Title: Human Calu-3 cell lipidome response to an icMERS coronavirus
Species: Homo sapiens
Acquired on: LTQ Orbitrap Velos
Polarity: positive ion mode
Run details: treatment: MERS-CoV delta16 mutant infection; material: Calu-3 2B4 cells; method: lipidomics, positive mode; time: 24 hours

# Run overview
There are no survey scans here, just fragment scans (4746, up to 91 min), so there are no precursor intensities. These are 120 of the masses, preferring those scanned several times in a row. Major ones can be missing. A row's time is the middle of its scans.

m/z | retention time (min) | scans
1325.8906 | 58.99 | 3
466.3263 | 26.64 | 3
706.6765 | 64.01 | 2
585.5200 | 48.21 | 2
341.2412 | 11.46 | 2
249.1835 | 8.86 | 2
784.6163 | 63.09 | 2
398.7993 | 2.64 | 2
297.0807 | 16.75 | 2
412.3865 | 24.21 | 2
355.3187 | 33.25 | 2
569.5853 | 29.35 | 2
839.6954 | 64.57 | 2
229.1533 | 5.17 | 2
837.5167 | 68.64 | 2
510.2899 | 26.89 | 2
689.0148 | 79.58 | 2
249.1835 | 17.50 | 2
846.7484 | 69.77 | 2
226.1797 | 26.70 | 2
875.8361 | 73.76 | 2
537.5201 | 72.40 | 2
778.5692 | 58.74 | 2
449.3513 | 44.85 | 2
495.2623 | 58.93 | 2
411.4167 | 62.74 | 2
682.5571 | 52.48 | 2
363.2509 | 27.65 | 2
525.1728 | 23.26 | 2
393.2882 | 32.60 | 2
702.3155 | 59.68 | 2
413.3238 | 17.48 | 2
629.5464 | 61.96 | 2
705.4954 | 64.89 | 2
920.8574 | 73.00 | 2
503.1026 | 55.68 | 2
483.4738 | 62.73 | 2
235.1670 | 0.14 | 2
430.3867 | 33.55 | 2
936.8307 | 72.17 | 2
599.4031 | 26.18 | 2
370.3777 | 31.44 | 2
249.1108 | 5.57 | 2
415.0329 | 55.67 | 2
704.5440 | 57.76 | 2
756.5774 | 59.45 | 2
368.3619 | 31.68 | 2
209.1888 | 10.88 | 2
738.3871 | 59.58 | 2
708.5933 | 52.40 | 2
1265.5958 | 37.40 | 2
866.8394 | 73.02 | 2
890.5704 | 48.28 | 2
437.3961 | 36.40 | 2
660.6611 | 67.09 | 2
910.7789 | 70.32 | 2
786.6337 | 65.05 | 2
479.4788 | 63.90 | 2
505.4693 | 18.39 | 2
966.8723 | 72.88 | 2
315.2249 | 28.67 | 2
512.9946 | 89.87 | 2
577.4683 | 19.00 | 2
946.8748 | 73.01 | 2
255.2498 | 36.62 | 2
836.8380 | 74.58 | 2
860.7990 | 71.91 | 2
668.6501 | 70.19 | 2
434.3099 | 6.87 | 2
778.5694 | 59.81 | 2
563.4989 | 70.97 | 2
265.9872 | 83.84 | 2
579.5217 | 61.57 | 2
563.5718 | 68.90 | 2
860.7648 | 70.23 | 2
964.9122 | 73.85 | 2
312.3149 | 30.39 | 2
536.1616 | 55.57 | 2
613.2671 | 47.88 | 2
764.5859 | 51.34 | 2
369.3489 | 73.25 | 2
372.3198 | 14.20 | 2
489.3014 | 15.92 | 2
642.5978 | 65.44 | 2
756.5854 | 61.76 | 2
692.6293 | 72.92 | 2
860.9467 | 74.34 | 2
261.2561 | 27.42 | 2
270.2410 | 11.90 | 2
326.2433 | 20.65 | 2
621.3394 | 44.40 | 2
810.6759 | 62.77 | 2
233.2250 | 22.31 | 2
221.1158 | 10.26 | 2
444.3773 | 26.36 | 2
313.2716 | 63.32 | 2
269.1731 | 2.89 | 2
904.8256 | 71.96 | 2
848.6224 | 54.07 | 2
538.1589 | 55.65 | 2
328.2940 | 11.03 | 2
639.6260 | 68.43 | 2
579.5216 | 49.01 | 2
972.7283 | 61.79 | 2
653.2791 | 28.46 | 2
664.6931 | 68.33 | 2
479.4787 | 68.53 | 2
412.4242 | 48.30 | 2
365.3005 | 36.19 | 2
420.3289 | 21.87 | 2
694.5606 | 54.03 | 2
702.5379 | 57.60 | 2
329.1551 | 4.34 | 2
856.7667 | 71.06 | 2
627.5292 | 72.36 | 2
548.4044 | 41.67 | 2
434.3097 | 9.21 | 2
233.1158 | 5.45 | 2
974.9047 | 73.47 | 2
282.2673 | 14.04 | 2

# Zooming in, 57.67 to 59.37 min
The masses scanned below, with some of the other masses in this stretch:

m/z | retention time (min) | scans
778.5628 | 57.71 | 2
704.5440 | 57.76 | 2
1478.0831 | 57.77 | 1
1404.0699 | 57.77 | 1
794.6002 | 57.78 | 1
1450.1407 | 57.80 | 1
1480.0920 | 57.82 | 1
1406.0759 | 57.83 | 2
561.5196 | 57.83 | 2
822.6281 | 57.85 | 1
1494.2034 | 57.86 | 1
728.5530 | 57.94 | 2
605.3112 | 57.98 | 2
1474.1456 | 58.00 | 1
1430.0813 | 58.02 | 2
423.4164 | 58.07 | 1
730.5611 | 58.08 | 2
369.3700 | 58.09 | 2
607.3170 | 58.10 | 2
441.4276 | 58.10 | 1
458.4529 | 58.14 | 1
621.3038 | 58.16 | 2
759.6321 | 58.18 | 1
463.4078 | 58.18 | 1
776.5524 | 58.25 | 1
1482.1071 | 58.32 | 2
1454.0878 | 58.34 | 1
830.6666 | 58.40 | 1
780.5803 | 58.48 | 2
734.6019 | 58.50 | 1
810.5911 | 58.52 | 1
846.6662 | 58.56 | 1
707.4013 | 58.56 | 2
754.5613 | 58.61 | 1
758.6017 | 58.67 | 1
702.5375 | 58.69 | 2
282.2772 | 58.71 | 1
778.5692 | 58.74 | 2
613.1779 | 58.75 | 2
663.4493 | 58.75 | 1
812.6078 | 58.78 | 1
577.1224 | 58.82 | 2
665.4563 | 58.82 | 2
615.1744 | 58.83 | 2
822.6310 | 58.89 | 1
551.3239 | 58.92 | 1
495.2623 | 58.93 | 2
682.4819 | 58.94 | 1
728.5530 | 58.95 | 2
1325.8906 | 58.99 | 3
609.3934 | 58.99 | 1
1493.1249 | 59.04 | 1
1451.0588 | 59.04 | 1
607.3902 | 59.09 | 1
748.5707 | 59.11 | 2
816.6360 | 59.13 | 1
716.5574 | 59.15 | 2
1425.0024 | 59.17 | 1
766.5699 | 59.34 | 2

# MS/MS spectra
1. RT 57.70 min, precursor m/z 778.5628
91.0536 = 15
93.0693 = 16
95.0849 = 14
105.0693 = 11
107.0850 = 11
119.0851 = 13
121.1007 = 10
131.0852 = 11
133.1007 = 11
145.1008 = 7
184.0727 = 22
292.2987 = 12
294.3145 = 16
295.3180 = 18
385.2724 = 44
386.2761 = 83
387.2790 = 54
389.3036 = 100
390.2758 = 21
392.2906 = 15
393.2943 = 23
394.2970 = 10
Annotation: Small ions: 145.1008 C11H13+, 133.1007 C10H13+, 131.0852 C10H11+, 121.1007 C9H13+, 119.0851 C9H11+, 107.0850 C8H11+, 105.0693 C8H9+, 95.0849 C7H11+, 93.0693 C7H9+, 91.0536 C7H7+.

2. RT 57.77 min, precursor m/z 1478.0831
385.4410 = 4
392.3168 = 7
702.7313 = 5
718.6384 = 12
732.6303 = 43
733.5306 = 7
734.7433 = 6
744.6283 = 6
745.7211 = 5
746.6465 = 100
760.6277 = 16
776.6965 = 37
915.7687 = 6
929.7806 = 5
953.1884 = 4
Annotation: Best ion formula, uncertain: C82H156N2NaO14P2+. Another ion of the same compound would help confirm this. Some main peaks are unassigned, so the spectrum may be mixed.

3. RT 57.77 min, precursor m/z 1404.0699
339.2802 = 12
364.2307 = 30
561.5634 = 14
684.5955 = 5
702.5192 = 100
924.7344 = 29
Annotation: Best ion formula, uncertain: C78H153N2O14P2+. Another ion of the same compound would help confirm this. Some main peaks are unassigned, so the spectrum may be mixed.

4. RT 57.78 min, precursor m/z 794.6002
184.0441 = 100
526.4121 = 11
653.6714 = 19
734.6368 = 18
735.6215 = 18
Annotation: Best ion formula, uncertain: C46H85NO7P+. A better scan would help confirm this.

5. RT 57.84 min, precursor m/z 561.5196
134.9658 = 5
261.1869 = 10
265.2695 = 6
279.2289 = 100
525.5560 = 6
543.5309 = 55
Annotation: Best ion formula, uncertain: C37H69O3+. A better scan would help confirm this. Some main peaks are unassigned, so the spectrum may be mixed.

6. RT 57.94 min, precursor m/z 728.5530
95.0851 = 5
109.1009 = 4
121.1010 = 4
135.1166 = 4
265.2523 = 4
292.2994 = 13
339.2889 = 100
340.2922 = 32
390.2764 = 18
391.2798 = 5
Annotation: C41H79NO7P+; most likely C41H78NO7P as [M+H]+. No structure assigned.
Peak assignments:
m/z 95.0851 C7H11+
m/z 109.1009 C8H13+
m/z 121.1010 C9H13+
m/z 135.1166 C10H15+
m/z 265.2523 C18H33O+
m/z 292.2994 C20H38N+
m/z 339.2889 C21H39O3+

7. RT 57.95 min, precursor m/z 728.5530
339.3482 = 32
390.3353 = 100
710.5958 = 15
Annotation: Best ion formula, uncertain: C41H79NO7P+. A better scan would help confirm this.
Peak assignments:
m/z 390.3353 C25H44NO2+

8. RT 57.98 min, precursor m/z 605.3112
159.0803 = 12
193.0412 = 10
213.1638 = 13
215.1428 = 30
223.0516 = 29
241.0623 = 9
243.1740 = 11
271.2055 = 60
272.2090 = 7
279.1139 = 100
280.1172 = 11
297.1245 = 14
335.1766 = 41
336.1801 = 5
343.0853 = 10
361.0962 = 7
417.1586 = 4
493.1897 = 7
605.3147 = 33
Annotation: [M+H]+ of C33H50O6P2. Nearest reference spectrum Bis (2,4-di-tert-butylphenyl) pentaerythritol diphosphite, CC(C)(C)c1ccc(OP2OCC3(CO2)COP(Oc2ccc(C(C)(C)C)cc2C(C)(C)C)OC3)c(C(C)(C)C)c1; the fit is partial, so an isomer is as likely.
Peak assignments:
m/z 159.0803 C11H11O+
m/z 213.1638 C16H21+
m/z 215.1428 C15H19O+
m/z 223.0516 C11H12O3P+
m/z 243.1740 C17H23O+
m/z 271.2055 C19H27O+
m/z 279.1139 C15H20O3P+
m/z 335.1766 C19H28O3P+
m/z 605.3147 C33H51O6P2+ precursor

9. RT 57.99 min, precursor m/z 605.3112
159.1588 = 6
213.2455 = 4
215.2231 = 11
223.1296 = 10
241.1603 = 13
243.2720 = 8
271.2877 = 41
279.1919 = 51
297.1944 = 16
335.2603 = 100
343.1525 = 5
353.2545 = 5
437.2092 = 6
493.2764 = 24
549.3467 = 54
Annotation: Ion formula C33H51O6P2+; adduct and structure open. A better scan would help confirm this. Some main peaks are unassigned, so the spectrum may be mixed.

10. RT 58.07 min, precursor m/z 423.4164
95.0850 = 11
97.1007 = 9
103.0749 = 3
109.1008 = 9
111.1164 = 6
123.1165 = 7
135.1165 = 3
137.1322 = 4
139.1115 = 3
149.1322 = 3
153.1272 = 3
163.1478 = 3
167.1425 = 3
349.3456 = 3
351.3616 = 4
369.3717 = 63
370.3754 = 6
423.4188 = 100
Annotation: Tentative formulas, best first: C28H55O2+ 0.86. The first would be C28H54O2 as [M+H]+. Under C28H55O2+: fragments: 369.3717 C24H49O2+, 351.3616 C24H47O+, 349.3456 C24H45O+, 167.1425 C11H19O+, 163.1478 C12H19+, 153.1272 C10H17O+, 149.1322 C11H17+, 139.1115 C9H15O+, 137.1322 C10H17+, 135.1165 C10H15+, 123.1165 C9H15+, 111.1164 C8H15+, 109.1008 C8H13+, 103.0749 C5H11O2+, 97.1007 C7H13+, 95.0850 C7H11+.

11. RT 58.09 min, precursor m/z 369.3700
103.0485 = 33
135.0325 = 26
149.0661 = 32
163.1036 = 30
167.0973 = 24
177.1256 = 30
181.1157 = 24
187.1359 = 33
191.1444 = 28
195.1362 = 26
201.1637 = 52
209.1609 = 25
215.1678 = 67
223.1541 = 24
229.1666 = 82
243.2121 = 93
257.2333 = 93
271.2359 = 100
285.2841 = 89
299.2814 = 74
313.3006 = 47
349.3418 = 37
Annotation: Best ion formula, uncertain: C24H49O2+. Some main peaks are unassigned, so the spectrum may be mixed.

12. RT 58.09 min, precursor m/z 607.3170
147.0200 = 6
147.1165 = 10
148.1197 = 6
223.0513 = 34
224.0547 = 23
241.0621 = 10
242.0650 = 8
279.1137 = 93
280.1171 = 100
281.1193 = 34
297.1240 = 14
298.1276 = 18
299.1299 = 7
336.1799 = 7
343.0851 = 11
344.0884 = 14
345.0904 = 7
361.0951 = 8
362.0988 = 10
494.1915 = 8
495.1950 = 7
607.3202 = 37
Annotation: Best ion formula, uncertain: C33H51O6P2+. The selected precursor is its M+2 isotope peak.

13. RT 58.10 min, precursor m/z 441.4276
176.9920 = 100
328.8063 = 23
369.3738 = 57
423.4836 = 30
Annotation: Best ion formula, uncertain: C28H57O3+. Another ion of the same compound would help confirm this.

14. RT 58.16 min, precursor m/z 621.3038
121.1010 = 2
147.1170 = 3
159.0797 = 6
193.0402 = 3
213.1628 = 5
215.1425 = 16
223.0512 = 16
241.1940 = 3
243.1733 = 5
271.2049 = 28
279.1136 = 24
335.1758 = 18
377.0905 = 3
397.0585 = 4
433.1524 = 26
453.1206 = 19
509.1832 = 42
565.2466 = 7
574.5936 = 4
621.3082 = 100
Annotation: C33H51O7P2+; most likely C33H50O7P2 as [M+H]+. No structure assigned. Class: Benzene and substituted derivatives.
Peak assignments:
m/z 121.1010 C9H13+
m/z 147.1170 C11H15+
m/z 159.0797 C11H11O+
m/z 213.1628 C16H21+
m/z 215.1425 C15H19O+
m/z 223.0512 C11H12O3P+
m/z 241.1940 C18H25+
m/z 243.1733 C17H23O+
m/z 271.2049 C19H27O+
m/z 279.1136 C15H20O3P+
m/z 335.1758 C19H28O3P+
m/z 377.0905 C15H23O7P2+
m/z 397.0585 C17H19O7P2+
m/z 433.1524 C19H31O7P2+
m/z 453.1206 C21H27O7P2+
m/z 509.1832 C25H35O7P2+
m/z 565.2466 C29H43O7P2+ (C4H8 lost)
m/z 621.3082 C33H51O7P2+ precursor

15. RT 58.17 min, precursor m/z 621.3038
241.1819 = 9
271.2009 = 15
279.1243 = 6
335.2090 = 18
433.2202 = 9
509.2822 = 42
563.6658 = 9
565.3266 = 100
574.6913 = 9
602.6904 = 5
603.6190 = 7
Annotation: Ion formula C33H51O7P2+; adduct and structure open. A better scan would help confirm this.

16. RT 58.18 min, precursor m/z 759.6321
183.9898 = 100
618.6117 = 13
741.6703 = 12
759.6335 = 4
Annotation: Best ion formula, uncertain: C43H88N2O6P+. A better scan would help confirm this.

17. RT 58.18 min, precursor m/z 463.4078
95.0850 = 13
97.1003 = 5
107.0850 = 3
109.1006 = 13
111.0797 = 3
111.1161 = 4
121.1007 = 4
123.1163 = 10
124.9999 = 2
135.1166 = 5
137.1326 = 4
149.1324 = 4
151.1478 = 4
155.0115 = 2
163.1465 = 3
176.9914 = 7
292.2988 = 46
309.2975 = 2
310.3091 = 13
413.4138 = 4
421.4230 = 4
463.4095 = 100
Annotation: Small ions: 151.1478 C11H19+, 149.1324 C11H17+, 137.1326 C10H17+, 135.1166 C10H15+, 123.1163 C9H15+, 121.1007 C9H13+, 111.1161 C8H15+, 109.1006 C8H13+, 107.0850 C8H11+, 97.1003 C7H13+, 95.0850 C7H11+.

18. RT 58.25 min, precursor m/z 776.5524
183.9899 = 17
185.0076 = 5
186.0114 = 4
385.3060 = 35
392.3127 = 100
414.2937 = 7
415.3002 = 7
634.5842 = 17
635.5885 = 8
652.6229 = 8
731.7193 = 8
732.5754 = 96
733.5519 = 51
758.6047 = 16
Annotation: Best ion formula, uncertain: C45H79NO7P+. A better scan would help confirm this.

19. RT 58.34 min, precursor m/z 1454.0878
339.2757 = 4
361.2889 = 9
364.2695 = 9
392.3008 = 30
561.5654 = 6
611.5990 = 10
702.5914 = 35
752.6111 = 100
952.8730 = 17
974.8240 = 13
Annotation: Best ion formula, uncertain: C80H156N2NaO14P2+. Another ion of the same compound would help confirm this. Some main peaks are unassigned, so the spectrum may be mixed.

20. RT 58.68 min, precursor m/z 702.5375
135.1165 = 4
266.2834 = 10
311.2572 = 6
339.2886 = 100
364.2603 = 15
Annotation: C39H77NO7P+; most likely C39H76NO7P as [M+H]+. No structure assigned. Class: Glycerophospholipids.
Peak assignments:
m/z 135.1165 C10H15+
m/z 266.2834 C18H36N+
m/z 311.2572 C19H35O3+
m/z 339.2886 C21H39O3+
m/z 364.2603 C18H39NO4P+

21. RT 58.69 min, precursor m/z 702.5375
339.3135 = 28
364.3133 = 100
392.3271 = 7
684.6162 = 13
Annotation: Best ion formula, uncertain: C39H77NO7P+. A better scan would help confirm this.
Peak assignments:
m/z 392.3271 C21H47NO3P+

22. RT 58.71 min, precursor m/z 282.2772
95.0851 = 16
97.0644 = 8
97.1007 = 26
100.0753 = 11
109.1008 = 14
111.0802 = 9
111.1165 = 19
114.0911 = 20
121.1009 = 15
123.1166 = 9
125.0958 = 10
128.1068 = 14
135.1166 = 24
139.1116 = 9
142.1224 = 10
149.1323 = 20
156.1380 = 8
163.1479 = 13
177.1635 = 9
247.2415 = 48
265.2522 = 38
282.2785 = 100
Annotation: FA 18:1 amide, C18H35NO, [M+H]+ (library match). The chain is known only by its carbons and double bonds.
Peak assignments:
m/z 95.0851 C7H11+
m/z 97.0644 C6H9O+
m/z 97.1007 C7H13+
m/z 100.0753 C5H10NO+
m/z 109.1008 C8H13+
m/z 111.0802 C7H11O+
m/z 111.1165 C8H15+
m/z 114.0911 C6H12NO+
m/z 121.1009 C9H13+
m/z 123.1166 C9H15+
m/z 125.0958 C8H13O+
m/z 128.1068 C7H14NO+
m/z 135.1166 C10H15+
m/z 139.1116 C9H15O+
m/z 142.1224 C8H16NO+
m/z 149.1323 C11H17+
m/z 156.1380 C9H18NO+
m/z 247.2415 C18H31+ (H2O + NH3 lost)
m/z 265.2522 C18H33O+ (NH3 lost)
m/z 282.2785 C18H36NO+ precursor

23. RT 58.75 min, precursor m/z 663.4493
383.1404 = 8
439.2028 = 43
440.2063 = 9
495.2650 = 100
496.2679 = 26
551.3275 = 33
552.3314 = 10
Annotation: Likely Tris(2,4-di-tert-butylphenyl)phosphate, CC(C)(C)c1ccc(OP(=O)(Oc2ccc(C(C)(C)C)cc2C(C)(C)C)Oc2ccc(C(C)(C)C)cc2C(C)(C)C)c(C(C)(C)C)c1 (C42H63O4P, [M+H]+). Class: Organic phosphoric acids and derivatives.
Candidates for C42H63O4P [M+H]+, with the chance of each:
Tris(2,4-di-tert-butylphenyl)phosphate, CC(C)(C)c1ccc(OP(=O)(Oc2ccc(C(C)(C)C)cc2C(C)(C)C)Oc2ccc(C(C)(C)C)cc2C(C)(C)C)c(C(C)(C)C)c1, p=84%
other, p=16%
Peak assignments:
m/z 383.1404 C22H24O4P+
m/z 439.2028 C26H32O4P+
m/z 495.2650 C30H40O4P+
m/z 551.3275 C34H48O4P+

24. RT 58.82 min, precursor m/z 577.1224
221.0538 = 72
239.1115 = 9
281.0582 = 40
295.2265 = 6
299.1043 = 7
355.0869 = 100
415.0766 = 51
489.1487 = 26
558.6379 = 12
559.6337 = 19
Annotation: Likely siloxane background ion. A better scan would help confirm this.

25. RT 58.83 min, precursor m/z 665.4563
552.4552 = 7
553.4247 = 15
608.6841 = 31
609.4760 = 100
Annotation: Best ion formula, uncertain: C42H64O4P+. The selected precursor is its M+2 isotope peak.

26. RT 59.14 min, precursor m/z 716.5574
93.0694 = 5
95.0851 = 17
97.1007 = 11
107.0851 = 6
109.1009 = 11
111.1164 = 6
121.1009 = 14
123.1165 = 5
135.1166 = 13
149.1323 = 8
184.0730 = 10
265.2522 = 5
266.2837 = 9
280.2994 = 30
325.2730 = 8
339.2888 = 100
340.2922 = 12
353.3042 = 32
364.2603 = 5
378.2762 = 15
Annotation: C40H79NO7P+; most likely C40H78NO7P as [M+H]+. No structure assigned. Class: Glycerophospholipids.
Peak assignments:
m/z 93.0694 C7H9+
m/z 95.0851 C7H11+
m/z 97.1007 C7H13+
m/z 107.0851 C8H11+
m/z 109.1009 C8H13+
m/z 111.1164 C8H15+
m/z 121.1009 C9H13+
m/z 123.1165 C9H15+
m/z 135.1166 C10H15+
m/z 149.1323 C11H17+
m/z 184.0730 C5H15NO4P+
m/z 265.2522 C18H33O+
m/z 266.2837 C18H36N+
m/z 280.2994 C19H38N+
m/z 325.2730 C20H37O3+
m/z 339.2888 C21H39O3+
m/z 353.3042 C22H41O3+
m/z 364.2603 C18H39NO4P+
m/z 378.2762 C19H41NO4P+

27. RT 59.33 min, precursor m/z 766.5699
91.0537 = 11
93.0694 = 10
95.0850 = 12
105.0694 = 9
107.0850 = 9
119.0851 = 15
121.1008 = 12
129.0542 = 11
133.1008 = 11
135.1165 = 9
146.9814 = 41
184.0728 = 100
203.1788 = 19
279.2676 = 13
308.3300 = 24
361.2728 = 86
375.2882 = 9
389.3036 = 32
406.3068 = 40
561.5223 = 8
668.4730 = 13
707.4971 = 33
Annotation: Ion formula C44H81NO7P+; adduct and structure open. Class: Glycerophospholipids.
Peak assignments:
m/z 91.0537 C7H7+
m/z 93.0694 C7H9+
m/z 95.0850 C7H11+
m/z 105.0694 C8H9+
m/z 107.0850 C8H11+
m/z 119.0851 C9H11+
m/z 121.1008 C9H13+
m/z 129.0542 C6H9O3+
m/z 133.1008 C10H13+
m/z 135.1165 C10H15+
m/z 184.0728 C5H15NO4P+
m/z 203.1788 C15H23+
m/z 279.2676 C19H35O+
m/z 308.3300 C21H42N+
m/z 361.2728 C23H37O3+
m/z 375.2882 C24H39O3+
m/z 389.3036 C25H41O3+
m/z 406.3068 C21H45NO4P+
m/z 561.5223 C37H69O3+
m/z 668.4730 C38H69O7P+•
m/z 707.4971 C41H72O7P+ (C3H9N lost)

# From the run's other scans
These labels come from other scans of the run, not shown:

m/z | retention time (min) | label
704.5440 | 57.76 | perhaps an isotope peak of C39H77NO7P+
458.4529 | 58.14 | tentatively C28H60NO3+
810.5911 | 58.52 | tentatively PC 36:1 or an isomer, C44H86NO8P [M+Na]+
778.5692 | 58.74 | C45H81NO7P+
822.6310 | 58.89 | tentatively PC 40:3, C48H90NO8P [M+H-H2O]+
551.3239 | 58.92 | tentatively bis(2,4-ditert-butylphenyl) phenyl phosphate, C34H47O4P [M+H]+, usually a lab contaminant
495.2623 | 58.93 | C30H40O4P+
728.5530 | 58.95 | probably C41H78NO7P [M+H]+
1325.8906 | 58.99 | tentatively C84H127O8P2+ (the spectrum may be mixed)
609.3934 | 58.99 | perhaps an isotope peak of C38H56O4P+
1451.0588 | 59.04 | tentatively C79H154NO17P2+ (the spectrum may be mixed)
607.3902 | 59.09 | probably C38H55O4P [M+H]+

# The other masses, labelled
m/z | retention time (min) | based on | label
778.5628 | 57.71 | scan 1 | unknown
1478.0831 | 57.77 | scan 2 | tentatively C82H156N2NaO14P2+ (the spectrum may be mixed)
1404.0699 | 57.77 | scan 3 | tentatively C78H153N2O14P2+ (the spectrum may be mixed)
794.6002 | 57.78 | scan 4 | tentatively C46H85NO7P+
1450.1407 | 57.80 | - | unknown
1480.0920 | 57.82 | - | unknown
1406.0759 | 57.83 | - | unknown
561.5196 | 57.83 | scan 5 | tentatively C37H69O3+ (the spectrum may be mixed)
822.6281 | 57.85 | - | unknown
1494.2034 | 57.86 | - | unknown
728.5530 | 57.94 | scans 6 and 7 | probably C41H78NO7P [M+H]+
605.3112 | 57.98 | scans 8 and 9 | tentatively Bis (2,4-di-tert-butylphenyl) pentaerythritol diphosphite or an isomer, C33H50O6P2 [M+H]+, usually a lab contaminant
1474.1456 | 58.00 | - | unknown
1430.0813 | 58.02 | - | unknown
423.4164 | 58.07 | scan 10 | unknown
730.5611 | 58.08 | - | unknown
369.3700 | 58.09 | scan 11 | tentatively C24H49O2+ (the spectrum may be mixed)
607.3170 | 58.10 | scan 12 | perhaps an isotope peak of C33H51O6P2+
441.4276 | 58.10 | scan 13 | tentatively C28H57O3+
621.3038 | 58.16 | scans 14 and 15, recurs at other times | probably C33H50O7P2 [M+H]+ (perhaps background, or a peak's tail)
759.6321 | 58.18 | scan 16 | tentatively C43H88N2O6P+
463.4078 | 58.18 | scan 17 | unknown
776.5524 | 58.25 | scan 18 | tentatively C45H79NO7P+
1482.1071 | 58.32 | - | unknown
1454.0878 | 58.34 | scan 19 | tentatively C80H156N2NaO14P2+ (the spectrum may be mixed)
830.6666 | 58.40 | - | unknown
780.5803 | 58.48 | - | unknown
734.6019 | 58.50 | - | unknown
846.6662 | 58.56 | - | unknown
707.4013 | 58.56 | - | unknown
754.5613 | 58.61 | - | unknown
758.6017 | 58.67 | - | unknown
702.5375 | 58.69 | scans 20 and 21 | probably C39H76NO7P [M+H]+
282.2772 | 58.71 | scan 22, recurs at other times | putatively FA 18:1 amide, C18H35NO [M+H]+, usually a lab contaminant (perhaps background, or a peak's tail)
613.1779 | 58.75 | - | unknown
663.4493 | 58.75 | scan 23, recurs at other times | likely Tris(2,4-di-tert-butylphenyl)phosphate, C42H63O4P [M+H]+, usually a lab contaminant (perhaps background, or a peak's tail)
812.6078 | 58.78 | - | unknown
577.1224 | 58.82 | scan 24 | probably a siloxane background ion
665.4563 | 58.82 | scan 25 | perhaps an isotope peak of C42H64O4P+
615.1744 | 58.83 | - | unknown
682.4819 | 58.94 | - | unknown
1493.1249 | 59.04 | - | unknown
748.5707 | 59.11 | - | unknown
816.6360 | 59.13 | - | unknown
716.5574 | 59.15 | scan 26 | probably C40H78NO7P [M+H]+
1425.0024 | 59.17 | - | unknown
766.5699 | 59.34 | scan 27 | C44H81NO7P+